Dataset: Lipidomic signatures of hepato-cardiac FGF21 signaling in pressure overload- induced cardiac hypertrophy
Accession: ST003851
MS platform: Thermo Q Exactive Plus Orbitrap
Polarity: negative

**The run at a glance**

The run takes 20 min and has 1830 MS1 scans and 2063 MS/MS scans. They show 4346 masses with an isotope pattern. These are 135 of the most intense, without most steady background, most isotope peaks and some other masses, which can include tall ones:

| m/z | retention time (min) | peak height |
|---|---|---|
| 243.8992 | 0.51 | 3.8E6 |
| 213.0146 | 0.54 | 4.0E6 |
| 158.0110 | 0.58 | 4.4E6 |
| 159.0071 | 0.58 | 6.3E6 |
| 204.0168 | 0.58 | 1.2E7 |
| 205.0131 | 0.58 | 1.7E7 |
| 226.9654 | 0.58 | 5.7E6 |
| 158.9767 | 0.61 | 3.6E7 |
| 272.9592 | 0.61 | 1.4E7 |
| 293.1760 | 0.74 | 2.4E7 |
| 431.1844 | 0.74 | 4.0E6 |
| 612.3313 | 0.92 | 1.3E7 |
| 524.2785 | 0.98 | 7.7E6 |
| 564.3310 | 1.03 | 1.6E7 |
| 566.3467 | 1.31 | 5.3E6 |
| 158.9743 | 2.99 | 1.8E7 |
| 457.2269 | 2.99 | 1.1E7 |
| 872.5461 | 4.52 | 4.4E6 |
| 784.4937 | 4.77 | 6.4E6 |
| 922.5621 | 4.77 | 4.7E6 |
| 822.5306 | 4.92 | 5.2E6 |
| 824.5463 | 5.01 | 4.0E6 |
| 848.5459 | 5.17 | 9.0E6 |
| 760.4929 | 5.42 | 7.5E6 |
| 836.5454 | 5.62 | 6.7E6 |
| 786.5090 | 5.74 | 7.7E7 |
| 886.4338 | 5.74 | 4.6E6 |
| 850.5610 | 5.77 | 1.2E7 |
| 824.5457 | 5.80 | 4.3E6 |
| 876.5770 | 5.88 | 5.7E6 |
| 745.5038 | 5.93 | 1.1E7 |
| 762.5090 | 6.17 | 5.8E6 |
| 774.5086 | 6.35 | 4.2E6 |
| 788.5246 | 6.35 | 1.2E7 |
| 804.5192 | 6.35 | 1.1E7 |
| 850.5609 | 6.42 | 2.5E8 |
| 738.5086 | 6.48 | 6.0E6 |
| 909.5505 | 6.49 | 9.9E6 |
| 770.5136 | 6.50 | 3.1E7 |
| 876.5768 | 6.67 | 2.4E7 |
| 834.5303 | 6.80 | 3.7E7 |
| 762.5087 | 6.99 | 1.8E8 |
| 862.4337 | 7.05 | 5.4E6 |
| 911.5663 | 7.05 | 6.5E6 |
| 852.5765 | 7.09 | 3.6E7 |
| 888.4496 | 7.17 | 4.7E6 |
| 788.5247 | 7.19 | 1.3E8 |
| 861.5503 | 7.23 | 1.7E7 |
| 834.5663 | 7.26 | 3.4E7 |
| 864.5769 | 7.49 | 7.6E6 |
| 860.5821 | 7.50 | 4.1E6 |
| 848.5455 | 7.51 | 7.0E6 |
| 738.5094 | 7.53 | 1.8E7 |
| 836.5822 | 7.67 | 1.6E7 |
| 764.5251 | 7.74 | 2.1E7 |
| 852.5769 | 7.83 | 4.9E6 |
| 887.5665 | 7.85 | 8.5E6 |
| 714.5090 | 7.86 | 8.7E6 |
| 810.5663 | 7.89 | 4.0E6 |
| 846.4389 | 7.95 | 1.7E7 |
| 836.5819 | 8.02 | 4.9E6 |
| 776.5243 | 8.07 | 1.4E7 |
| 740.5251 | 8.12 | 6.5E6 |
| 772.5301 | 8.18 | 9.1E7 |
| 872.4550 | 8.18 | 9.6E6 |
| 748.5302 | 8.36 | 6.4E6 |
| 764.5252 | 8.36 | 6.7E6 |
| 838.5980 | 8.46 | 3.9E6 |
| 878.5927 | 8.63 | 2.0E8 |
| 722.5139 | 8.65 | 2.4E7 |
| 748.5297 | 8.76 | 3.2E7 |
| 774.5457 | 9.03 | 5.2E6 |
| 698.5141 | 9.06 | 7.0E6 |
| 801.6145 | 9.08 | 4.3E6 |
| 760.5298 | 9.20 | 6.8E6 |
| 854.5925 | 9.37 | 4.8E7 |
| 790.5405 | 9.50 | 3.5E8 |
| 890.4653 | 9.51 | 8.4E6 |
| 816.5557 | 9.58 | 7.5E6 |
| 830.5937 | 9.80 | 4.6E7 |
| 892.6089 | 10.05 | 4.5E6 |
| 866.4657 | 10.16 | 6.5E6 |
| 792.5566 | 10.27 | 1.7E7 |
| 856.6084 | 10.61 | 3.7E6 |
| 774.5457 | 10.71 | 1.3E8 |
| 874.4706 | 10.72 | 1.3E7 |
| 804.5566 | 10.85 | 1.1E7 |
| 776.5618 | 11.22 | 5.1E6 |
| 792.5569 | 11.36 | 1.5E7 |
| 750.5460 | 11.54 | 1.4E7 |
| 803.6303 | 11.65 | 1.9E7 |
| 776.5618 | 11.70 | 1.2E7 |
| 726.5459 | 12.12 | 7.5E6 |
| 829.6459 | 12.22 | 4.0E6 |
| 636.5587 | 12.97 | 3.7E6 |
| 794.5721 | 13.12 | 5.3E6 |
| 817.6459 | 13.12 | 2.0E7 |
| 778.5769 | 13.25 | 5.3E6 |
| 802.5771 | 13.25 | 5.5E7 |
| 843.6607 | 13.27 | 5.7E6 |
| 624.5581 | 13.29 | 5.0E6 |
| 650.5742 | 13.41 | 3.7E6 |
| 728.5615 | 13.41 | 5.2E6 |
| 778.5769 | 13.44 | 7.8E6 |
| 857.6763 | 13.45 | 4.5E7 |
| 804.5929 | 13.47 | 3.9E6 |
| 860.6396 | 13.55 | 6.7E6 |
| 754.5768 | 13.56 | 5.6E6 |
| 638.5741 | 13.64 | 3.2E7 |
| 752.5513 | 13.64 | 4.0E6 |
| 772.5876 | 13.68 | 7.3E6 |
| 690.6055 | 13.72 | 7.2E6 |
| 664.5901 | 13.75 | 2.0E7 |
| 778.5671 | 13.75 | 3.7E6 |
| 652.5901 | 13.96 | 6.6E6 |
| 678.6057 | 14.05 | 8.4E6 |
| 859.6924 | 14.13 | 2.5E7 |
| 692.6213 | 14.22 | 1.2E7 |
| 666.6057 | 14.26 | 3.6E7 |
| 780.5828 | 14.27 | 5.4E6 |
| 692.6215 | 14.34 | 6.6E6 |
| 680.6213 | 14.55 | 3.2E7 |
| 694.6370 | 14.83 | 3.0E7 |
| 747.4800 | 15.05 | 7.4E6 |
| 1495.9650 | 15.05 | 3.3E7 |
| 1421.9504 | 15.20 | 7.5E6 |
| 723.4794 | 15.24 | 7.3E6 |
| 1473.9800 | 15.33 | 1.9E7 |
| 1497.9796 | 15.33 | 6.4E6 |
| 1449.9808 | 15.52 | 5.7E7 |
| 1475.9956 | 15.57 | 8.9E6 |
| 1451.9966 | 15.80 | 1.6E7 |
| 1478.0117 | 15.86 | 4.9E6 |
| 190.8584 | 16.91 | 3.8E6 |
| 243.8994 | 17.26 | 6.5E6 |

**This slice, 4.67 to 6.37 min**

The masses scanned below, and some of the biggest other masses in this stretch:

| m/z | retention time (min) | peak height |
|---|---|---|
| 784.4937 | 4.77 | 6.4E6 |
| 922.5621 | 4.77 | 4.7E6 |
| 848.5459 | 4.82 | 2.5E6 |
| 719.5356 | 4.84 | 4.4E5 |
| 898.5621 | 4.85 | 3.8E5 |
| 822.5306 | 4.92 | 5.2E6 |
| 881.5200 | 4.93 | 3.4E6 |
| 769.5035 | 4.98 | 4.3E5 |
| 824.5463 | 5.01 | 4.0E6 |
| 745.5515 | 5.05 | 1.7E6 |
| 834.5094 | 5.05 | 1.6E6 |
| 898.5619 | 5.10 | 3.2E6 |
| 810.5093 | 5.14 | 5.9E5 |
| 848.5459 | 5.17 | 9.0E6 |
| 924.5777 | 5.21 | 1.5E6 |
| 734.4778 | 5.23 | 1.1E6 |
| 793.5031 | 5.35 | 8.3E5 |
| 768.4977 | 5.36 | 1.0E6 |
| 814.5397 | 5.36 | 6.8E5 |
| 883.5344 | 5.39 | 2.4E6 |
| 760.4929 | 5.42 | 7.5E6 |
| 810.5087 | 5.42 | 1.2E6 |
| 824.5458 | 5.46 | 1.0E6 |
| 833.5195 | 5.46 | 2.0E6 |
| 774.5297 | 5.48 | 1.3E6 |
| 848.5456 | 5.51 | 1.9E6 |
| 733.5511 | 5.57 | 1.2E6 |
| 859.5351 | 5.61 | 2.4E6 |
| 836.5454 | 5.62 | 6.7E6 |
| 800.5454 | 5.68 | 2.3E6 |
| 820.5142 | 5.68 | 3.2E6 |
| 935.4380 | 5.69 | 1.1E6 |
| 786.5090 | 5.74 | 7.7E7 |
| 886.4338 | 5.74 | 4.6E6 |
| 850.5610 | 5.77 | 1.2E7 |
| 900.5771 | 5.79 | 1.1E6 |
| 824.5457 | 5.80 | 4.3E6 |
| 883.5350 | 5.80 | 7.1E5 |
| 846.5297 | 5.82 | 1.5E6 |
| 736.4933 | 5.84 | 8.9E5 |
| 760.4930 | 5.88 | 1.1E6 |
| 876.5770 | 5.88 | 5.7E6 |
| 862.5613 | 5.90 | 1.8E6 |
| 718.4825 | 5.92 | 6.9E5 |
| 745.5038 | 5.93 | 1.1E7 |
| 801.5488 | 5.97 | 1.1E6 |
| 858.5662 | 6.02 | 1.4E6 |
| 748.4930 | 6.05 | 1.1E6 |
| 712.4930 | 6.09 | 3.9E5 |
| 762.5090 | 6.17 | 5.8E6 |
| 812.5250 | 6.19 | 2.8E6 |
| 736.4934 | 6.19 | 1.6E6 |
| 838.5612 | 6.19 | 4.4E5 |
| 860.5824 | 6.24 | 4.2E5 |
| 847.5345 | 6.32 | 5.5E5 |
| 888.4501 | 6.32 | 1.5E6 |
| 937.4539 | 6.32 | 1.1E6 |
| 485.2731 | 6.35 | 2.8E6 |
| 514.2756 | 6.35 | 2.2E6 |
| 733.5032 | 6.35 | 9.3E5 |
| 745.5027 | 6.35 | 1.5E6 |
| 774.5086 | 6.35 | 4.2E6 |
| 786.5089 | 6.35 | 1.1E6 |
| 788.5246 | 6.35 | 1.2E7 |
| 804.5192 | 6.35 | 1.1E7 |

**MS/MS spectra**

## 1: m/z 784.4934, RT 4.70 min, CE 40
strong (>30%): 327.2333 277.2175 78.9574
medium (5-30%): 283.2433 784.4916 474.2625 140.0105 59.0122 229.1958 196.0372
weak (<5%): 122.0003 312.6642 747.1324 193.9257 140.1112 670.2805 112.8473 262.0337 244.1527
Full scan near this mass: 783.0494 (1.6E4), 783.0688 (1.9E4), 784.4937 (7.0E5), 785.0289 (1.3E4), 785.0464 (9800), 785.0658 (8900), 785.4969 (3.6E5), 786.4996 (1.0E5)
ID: Lipid: PE 18:3_22:6 (C45H72NO8P, [M-H]-).
Peaks: 140.0105 C6H4O4-• | 196.0372 C5H11NO5P- | 229.1958 C17H25- | 277.2175 C18H29O2- | 283.2433 C21H31- | 327.2333 C22H31O2- | 474.2625 C23H41NO7P- | 784.4916 C45H71NO8P- precursor

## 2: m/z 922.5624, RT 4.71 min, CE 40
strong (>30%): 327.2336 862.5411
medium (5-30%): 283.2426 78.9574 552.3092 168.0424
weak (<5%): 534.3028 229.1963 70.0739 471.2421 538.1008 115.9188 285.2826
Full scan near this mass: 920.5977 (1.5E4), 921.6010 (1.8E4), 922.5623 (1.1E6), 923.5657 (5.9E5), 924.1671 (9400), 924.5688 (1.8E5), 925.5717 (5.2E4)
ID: Lipid: PC 22:6_22:6 (C52H80NO8P, [M+HCOO]-).
Peaks: 168.0424 C4H11NO4P- | 283.2426 C21H31- | 327.2336 C22H31O2- | 552.3092 C29H47NO7P- | 862.5411 C51H77NO8P-

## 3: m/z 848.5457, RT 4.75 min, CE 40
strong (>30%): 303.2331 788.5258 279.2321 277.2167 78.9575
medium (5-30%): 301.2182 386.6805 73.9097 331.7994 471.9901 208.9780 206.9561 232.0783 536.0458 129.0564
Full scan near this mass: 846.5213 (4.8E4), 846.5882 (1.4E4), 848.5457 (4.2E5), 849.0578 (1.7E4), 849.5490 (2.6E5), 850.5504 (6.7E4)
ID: Fragments are those of a phosphatidylcholine. Mass fits PC 38:7, C46H78NO8P, as [M+HCOO]-.
Peaks: 129.0564 C6H9O3- | 277.2167 C18H29O2- | 279.2321 C18H31O2- | 303.2331 C20H31O2-

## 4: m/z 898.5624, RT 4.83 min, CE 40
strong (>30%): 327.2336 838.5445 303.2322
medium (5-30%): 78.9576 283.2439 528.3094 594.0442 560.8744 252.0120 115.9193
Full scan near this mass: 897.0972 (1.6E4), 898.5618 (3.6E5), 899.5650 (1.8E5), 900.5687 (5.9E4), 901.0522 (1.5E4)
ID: Likely formula C50H80NO8P ([M+HCOO]-, ion C51H81NO10P-). Confidence 0.95.
Peaks: 252.0120 C3H11NO10P- | 303.2322 C20H31O2- | 327.2336 C22H31O2- | 528.3094 C27H47NO7P-

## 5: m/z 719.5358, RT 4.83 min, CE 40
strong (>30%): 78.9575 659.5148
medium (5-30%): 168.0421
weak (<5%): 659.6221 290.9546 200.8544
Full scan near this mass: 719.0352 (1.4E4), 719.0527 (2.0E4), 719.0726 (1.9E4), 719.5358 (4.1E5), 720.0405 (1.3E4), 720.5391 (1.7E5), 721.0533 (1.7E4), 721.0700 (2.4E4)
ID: Fragments are those of a sphingomyelin. Mass fits SM 32:1;O2, C37H75N2O6P, as [M+HCOO]-.
Peaks: 168.0421 C4H11NO4P- | 659.5148 C36H72N2O6P-

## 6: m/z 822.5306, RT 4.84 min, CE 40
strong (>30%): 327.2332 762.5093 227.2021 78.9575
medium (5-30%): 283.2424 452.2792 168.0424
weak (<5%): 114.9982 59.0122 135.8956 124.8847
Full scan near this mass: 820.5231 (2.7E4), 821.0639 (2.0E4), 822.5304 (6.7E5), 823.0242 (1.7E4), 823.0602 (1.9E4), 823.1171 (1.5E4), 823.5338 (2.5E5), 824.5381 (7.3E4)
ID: The fragments point to phosphatidylcholine: PC 14:0_22:6, C44H76NO8P, [M+HCOO]-.
Peaks: 168.0424 C4H11NO4P- | 227.2021 C14H27O2- | 283.2424 C21H31- | 327.2332 C22H31O2- | 762.5093 C43H73NO8P-

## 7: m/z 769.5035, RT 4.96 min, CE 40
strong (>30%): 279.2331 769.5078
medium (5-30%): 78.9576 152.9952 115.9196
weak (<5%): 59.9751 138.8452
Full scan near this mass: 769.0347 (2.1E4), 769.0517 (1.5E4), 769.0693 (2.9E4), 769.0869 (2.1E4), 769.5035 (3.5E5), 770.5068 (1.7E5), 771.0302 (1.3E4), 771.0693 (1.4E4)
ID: The fragments point to phosphatidylglycerol (or its isomer BMP): PG 18:2_18:2, C42H75O10P, [M-H]-.
Peaks: 152.9952 C3H6O5P- | 279.2331 C18H31O2- | 769.5078 C42H74O10P- precursor

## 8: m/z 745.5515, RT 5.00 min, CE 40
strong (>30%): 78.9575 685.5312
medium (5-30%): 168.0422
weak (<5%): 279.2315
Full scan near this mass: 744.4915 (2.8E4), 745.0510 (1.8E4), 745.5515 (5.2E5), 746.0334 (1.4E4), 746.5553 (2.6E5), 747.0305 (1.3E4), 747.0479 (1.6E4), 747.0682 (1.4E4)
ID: [M+HCOO]- of SM 34:2;O2, C39H77N2O6P (rule-based lipid annotation).
Peaks: 168.0422 C4H11NO4P-

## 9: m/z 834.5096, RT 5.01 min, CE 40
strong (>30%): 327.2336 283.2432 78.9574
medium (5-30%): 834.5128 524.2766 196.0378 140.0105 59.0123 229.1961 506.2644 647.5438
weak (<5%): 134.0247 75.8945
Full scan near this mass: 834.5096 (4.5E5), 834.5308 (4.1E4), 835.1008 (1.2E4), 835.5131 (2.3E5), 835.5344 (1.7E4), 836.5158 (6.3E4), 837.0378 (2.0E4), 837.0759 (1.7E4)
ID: Lipid: PE 22:6_22:6 (C49H74NO8P, [M-H]-). Double-bond positions are not determined.
Peaks: 134.0247 C7H4NO2- | 196.0378 C5H11NO5P- | 229.1961 C17H25- | 283.2432 C21H31- | 327.2336 C22H31O2- | 524.2766 C27H43NO7P- | 834.5128 C49H73NO8P- precursor

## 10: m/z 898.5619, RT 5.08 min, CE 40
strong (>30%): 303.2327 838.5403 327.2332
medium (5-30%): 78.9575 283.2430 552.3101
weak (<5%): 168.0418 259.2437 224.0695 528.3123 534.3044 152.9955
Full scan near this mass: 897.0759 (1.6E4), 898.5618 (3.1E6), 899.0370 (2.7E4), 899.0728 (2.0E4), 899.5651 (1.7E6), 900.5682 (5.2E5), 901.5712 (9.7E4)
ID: PC 20:4_22:6, C50H80NO8P, [M+HCOO]-; phosphatidylcholine by its class-specific fragments.
Peaks: 224.0695 C7H15NO5P- | 259.2437 C19H31- | 283.2430 C21H31- | 303.2327 C20H31O2- | 327.2332 C22H31O2- | 552.3101 C29H47NO7P- | 838.5403 C49H77NO8P-

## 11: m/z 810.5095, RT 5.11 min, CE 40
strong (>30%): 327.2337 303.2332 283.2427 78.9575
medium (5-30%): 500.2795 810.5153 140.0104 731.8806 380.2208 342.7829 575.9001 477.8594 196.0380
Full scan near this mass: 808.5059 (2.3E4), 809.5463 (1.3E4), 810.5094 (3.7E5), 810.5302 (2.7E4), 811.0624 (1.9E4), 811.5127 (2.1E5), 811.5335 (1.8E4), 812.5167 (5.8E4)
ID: Lipid: PE 20:4_22:6 (C47H74NO8P, [M-H]-).
Peaks: 196.0380 C5H11NO5P- | 283.2427 C21H31- | 303.2332 C20H31O2- | 327.2337 C22H31O2- | 380.2208 C17H35NO6P- | 810.5153 C47H73NO8P- precursor

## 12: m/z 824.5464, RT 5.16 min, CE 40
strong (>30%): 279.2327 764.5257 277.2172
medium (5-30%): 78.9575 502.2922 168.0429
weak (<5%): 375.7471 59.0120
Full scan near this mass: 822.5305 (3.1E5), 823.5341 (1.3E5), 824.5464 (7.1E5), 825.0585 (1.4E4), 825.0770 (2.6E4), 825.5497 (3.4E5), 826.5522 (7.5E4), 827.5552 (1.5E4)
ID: Lipid: PC 18:2_18:3 (C44H78NO8P, [M+HCOO]-).
Peaks: 168.0429 C4H11NO4P- | 277.2172 C18H29O2- | 279.2327 C18H31O2- | 502.2922 C25H45NO7P-

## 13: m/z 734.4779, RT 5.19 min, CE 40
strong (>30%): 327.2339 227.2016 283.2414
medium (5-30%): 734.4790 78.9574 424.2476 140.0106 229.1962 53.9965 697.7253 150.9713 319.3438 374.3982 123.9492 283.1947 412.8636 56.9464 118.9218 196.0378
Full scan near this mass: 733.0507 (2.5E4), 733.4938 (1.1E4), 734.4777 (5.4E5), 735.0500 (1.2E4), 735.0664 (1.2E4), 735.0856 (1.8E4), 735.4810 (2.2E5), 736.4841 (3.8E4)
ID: Lipid: PE 14:0_22:6 (C41H70NO8P, [M-H]-).
Peaks: 140.0106 C6H4O4-• | 196.0378 C5H11NO5P- | 227.2016 C14H27O2- | 229.1962 C17H25- | 734.4790 C41H69NO8P- precursor

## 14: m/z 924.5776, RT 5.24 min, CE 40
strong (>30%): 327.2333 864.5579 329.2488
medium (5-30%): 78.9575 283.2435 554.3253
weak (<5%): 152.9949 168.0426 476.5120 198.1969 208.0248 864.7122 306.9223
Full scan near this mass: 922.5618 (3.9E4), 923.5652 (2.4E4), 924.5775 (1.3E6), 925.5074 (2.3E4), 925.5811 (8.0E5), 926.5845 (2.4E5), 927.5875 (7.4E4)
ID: The fragments point to phosphatidylcholine: PC 22:5_22:6, C52H82NO8P, [M+HCOO]-.
Peaks: 152.9949 C3H6O5P- | 168.0426 C4H11NO4P- | 283.2435 C21H31- | 327.2333 C22H31O2- | 329.2488 C22H33O2-

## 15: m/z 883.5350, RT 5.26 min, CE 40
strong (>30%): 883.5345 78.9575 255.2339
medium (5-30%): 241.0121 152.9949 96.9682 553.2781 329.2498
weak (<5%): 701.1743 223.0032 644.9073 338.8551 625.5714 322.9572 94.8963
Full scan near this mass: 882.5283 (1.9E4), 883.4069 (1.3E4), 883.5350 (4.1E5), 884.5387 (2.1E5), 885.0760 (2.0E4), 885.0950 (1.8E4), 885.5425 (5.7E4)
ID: The fragments point to phosphatidylinositol: PI 16:0_22:5, C47H81O13P, [M-H]-.
Peaks: 152.9949 C3H6O5P- | 241.0121 C6H10O8P- | 553.2781 C25H46O11P- | 625.5714 C46H73- | 883.5345 C47H80O13P- precursor

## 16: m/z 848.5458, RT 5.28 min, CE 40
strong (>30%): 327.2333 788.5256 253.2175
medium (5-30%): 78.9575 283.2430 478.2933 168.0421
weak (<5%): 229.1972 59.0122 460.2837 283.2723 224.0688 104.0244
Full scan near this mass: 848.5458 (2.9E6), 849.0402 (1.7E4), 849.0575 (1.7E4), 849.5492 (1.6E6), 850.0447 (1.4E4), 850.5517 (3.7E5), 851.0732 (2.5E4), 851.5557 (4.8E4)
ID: PC 16:1_22:6, C46H78NO8P, [M+HCOO]-; phosphatidylcholine by its class-specific fragments. Chain lengths come from the fragments; sn-positions and double-bond positions are open.
Peaks: 168.0421 C4H11NO4P- | 253.2175 C16H29O2- | 283.2430 C21H31- | 327.2333 C22H31O2- | 478.2933 C23H45NO7P- | 788.5256 C45H75NO8P-

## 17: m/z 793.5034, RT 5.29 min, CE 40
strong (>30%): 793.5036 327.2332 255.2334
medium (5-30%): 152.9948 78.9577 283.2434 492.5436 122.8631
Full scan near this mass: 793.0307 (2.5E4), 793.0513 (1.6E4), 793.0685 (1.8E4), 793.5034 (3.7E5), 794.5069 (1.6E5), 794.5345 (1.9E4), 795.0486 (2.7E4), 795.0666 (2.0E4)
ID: Level 3: PG 16:0_22:6 | C44H75O10P | [M-H]-. Double-bond positions are not determined.
Peaks: 152.9948 C3H6O5P- | 255.2334 C16H31O2- | 283.2434 C21H31- | 327.2332 C22H31O2- | 793.5036 C44H74O10P- precursor

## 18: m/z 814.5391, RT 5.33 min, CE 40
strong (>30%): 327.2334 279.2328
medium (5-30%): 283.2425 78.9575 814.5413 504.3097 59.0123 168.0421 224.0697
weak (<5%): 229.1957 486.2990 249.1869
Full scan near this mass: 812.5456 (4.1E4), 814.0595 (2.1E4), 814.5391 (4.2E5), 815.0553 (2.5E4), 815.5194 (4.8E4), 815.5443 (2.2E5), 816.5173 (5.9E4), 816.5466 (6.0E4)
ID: Likely formula C47H78NO8P ([M-H]-, ion C47H77NO8P-). Confidence 0.99. Class: Glycerophospholipids.
Peaks: 168.0421 C4H11NO4P- | 224.0697 C7H15NO5P- | 229.1957 C17H25- | 279.2328 C18H31O2- | 283.2425 C21H31- | 327.2334 C22H31O2- | 504.3097 C25H47NO7P- | 814.5413 C47H77NO8P- precursor

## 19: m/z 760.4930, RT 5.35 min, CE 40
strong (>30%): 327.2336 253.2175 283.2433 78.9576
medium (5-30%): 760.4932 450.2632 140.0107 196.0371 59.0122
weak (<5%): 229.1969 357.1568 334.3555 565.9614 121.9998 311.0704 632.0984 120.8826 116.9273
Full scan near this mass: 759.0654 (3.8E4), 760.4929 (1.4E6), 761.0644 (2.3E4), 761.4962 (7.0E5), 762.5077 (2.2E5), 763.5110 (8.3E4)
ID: PE 16:1_22:6, C43H72NO8P, [M-H]-; phosphatidylethanolamine by its class-specific fragments.
Peaks: 140.0107 C6H4O4-• | 196.0371 C5H11NO5P- | 229.1969 C17H25- | 253.2175 C16H29O2- | 283.2433 C21H31- | 327.2336 C22H31O2- | 760.4932 C43H71NO8P- precursor

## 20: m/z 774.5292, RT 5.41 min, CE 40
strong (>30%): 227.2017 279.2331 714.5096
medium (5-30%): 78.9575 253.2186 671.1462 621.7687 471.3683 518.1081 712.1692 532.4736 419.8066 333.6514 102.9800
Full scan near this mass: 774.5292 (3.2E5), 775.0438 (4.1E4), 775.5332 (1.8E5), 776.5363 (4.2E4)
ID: PC 14:0_18:2, C40H76NO8P, [M+HCOO]-; phosphatidylcholine by its class-specific fragments.
Peaks: 227.2017 C14H27O2- | 279.2331 C18H31O2- | 471.3683 C27H51O6- | 532.4736 C34H62NO3- | 714.5096 C39H73NO8P-

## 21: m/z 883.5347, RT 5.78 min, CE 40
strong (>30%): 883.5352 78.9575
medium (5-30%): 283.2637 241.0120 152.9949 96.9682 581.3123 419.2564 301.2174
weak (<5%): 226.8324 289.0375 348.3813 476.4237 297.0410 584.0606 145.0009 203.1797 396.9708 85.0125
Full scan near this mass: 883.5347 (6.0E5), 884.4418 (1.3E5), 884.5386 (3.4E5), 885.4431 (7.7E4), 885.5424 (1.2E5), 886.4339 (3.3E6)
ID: phosphatidylinositol; PI 18:0_20:5; C47H81O13P; [M-H]-.
Peaks: 152.9949 C3H6O5P- | 203.1797 C15H23- | 241.0120 C6H10O8P- | 283.2637 C18H35O2- | 297.0410 C16H9O6- | 301.2174 C20H29O2- | 419.2564 C21H40O6P- | 883.5352 C47H80O13P- precursor

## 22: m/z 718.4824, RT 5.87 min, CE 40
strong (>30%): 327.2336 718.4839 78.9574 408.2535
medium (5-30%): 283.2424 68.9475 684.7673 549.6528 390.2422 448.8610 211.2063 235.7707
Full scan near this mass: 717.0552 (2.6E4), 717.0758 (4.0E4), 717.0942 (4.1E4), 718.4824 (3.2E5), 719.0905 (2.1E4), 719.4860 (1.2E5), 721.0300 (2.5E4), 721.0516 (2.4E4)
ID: Likely formula C41H70NO7P ([M-H]-, ion C41H69NO7P-). Confidence 0.94. Class: Glycerophospholipids.
Peaks: 211.2063 C14H27O- | 283.2424 C21H31- | 327.2336 C22H31O2- | 390.2422 C19H37NO5P- | 408.2535 C26H34NO3- | 718.4839 C41H69NO7P- precursor

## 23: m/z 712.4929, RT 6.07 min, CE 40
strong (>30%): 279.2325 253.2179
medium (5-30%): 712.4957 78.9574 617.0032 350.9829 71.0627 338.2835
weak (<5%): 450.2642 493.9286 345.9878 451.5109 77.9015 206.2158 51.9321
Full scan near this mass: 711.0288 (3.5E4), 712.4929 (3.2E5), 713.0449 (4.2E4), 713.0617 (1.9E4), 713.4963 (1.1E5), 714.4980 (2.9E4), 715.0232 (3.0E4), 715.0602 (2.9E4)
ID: Likely formula C39H72NO8P ([M-H]-, ion C39H71NO8P-). Confidence 0.96. Class: Glycerophospholipids.
Peaks: 253.2179 C16H29O2- | 279.2325 C18H31O2- | 338.2835 C17H41NO3P- | 712.4957 C39H71NO8P- precursor

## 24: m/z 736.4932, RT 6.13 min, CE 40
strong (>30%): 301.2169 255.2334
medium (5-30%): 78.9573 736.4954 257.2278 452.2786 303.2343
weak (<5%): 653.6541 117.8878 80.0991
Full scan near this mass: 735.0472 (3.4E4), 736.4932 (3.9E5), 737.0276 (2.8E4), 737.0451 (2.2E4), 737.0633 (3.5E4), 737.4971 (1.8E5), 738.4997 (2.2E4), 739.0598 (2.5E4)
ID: Likely formula C41H72NO8P ([M-H]-, ion C41H71NO8P-). Confidence 0.98. Class: Glycerophospholipids.
Peaks: 255.2334 C16H31O2- | 257.2278 C19H29- | 301.2169 C20H29O2- | 452.2786 C21H43NO7P- | 736.4954 C41H71NO8P- precursor

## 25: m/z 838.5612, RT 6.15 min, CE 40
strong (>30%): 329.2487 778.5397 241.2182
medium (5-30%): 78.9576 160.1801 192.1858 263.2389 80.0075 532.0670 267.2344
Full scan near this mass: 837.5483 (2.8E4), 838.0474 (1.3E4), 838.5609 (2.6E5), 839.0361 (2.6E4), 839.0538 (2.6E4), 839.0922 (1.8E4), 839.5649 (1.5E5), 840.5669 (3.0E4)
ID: Level 3: PC 15:0_22:5 | C45H80NO8P | [M+HCOO]-. Chain lengths come from the fragments; sn-positions and double-bond positions are open.
Peaks: 329.2487 C22H33O2- | 778.5397 C44H77NO8P-

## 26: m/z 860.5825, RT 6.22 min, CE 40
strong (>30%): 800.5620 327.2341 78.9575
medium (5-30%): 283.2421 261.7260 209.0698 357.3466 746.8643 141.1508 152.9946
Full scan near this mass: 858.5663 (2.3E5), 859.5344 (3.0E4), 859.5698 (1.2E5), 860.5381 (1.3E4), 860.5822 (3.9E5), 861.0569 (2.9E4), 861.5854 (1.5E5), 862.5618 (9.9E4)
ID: Lipid PC O-40:8 (C48H82NO7P, [M+HCOO]-); chains and positions are not fixed. Confidence 0.93.
Peaks: 209.0698 C10H11NO4-• | 283.2421 C21H31- | 800.5620 C47H79NO7P-

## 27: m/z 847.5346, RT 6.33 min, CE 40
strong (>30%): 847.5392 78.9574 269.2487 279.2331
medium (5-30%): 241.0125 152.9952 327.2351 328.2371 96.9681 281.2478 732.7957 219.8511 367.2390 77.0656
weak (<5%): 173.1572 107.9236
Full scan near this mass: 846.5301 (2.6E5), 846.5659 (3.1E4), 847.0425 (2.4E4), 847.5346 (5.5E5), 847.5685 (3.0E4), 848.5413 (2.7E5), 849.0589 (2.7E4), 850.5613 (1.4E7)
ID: [M-H]- of PI 17:0_18:2, C44H81O13P (rule-based lipid annotation).
Peaks: 152.9952 C3H6O5P- | 241.0125 C6H10O8P- | 269.2487 C17H33O2- | 279.2331 C18H31O2- | 281.2478 C18H33O2- | 847.5392 C44H80O13P- precursor

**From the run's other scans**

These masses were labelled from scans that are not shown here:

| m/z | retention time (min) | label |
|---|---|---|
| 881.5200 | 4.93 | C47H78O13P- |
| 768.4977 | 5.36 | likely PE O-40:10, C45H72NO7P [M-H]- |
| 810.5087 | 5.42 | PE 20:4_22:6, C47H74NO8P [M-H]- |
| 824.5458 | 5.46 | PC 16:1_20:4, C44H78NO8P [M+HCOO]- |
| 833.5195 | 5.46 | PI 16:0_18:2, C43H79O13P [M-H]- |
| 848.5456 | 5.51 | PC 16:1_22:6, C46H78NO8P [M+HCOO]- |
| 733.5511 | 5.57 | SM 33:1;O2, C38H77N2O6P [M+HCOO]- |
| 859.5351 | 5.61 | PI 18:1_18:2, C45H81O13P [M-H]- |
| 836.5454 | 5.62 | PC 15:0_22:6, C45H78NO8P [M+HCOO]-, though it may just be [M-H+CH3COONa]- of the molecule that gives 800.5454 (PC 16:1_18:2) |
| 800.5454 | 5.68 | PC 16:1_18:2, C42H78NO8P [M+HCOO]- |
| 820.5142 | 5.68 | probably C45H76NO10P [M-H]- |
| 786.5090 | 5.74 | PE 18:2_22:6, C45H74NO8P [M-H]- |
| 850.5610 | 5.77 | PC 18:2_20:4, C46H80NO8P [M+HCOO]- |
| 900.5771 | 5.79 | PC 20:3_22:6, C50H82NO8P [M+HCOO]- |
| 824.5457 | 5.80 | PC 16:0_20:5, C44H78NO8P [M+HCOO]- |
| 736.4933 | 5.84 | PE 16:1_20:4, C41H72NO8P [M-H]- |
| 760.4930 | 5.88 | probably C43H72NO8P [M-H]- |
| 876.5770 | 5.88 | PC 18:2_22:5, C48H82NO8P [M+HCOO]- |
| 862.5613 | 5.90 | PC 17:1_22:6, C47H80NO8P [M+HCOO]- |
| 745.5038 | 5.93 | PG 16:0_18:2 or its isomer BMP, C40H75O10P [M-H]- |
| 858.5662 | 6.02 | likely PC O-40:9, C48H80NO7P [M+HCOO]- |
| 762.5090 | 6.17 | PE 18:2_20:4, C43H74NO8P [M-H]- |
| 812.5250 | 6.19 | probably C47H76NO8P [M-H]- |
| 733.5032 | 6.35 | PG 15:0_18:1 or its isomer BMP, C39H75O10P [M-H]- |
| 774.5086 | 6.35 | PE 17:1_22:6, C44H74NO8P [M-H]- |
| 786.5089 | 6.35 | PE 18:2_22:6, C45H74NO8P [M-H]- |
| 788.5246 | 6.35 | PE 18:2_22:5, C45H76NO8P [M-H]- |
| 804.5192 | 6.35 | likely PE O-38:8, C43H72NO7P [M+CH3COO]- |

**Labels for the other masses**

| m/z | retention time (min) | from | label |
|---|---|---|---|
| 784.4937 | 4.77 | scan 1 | PE 18:3_22:6, C45H72NO8P [M-H]- |
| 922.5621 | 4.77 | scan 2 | PC 22:6_22:6, C52H80NO8P [M+HCOO]- |
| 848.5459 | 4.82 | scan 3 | PC 38:7, C46H78NO8P [M+HCOO]- |
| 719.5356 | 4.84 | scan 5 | SM 32:1;O2, C37H75N2O6P [M+HCOO]- |
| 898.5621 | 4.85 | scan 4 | probably C50H80NO8P [M+HCOO]- |
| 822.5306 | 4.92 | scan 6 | PC 14:0_22:6, C44H76NO8P [M+HCOO]- |
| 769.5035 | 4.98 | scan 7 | PG 18:2_18:2 or its isomer BMP, C42H75O10P [M-H]- |
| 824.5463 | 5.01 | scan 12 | PC 18:2_18:3, C44H78NO8P [M+HCOO]- |
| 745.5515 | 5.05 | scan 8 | SM 34:2;O2, C39H77N2O6P [M+HCOO]- |
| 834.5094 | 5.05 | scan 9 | PE 22:6_22:6, C49H74NO8P [M-H]- |
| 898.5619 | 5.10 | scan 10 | PC 20:4_22:6, C50H80NO8P [M+HCOO]- |
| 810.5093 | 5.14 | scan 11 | PE 20:4_22:6, C47H74NO8P [M-H]- |
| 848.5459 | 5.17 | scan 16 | PC 16:1_22:6, C46H78NO8P [M+HCOO]- |
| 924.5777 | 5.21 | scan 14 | PC 22:5_22:6, C52H82NO8P [M+HCOO]- |
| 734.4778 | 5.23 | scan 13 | PE 14:0_22:6, C41H70NO8P [M-H]- |
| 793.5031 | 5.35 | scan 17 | PG 16:0_22:6 or its isomer BMP, C44H75O10P [M-H]- |
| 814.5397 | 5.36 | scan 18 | probably C47H78NO8P [M-H]- |
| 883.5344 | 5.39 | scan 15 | PI 16:0_22:5, C47H81O13P [M-H]- |
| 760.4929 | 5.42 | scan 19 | PE 16:1_22:6, C43H72NO8P [M-H]- |
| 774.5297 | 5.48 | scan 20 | PC 14:0_18:2, C40H76NO8P [M+HCOO]- |
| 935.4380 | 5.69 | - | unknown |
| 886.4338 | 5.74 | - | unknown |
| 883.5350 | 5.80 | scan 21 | PI 18:0_20:5, C47H81O13P [M-H]- |
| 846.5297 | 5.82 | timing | probably [M-H+HCOONa]- of the molecule that gives 824.5457 (PC 16:0_20:5) |
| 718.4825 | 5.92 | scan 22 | probably C41H70NO7P [M-H]- |
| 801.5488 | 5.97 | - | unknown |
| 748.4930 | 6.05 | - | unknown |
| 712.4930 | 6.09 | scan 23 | probably C39H72NO8P [M-H]- |
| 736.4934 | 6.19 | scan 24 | probably C41H72NO8P [M-H]- |
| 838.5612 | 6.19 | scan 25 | PC 15:0_22:5, C45H80NO8P [M+HCOO]- |
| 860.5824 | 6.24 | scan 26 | PC O-40:8, C48H82NO7P [M+HCOO]- |
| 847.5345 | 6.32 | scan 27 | PI 17:0_18:2, C44H81O13P [M-H]- |
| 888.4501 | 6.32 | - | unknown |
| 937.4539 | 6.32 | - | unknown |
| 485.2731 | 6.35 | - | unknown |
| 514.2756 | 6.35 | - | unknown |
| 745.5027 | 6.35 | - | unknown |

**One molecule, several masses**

- At 5.80 min, 2 masses probably come from one molecule, PC 16:0_20:5 (C44H78NO8P): 824.5457 [M+HCOO]- and 846.5297 [M-H+HCOONa]-.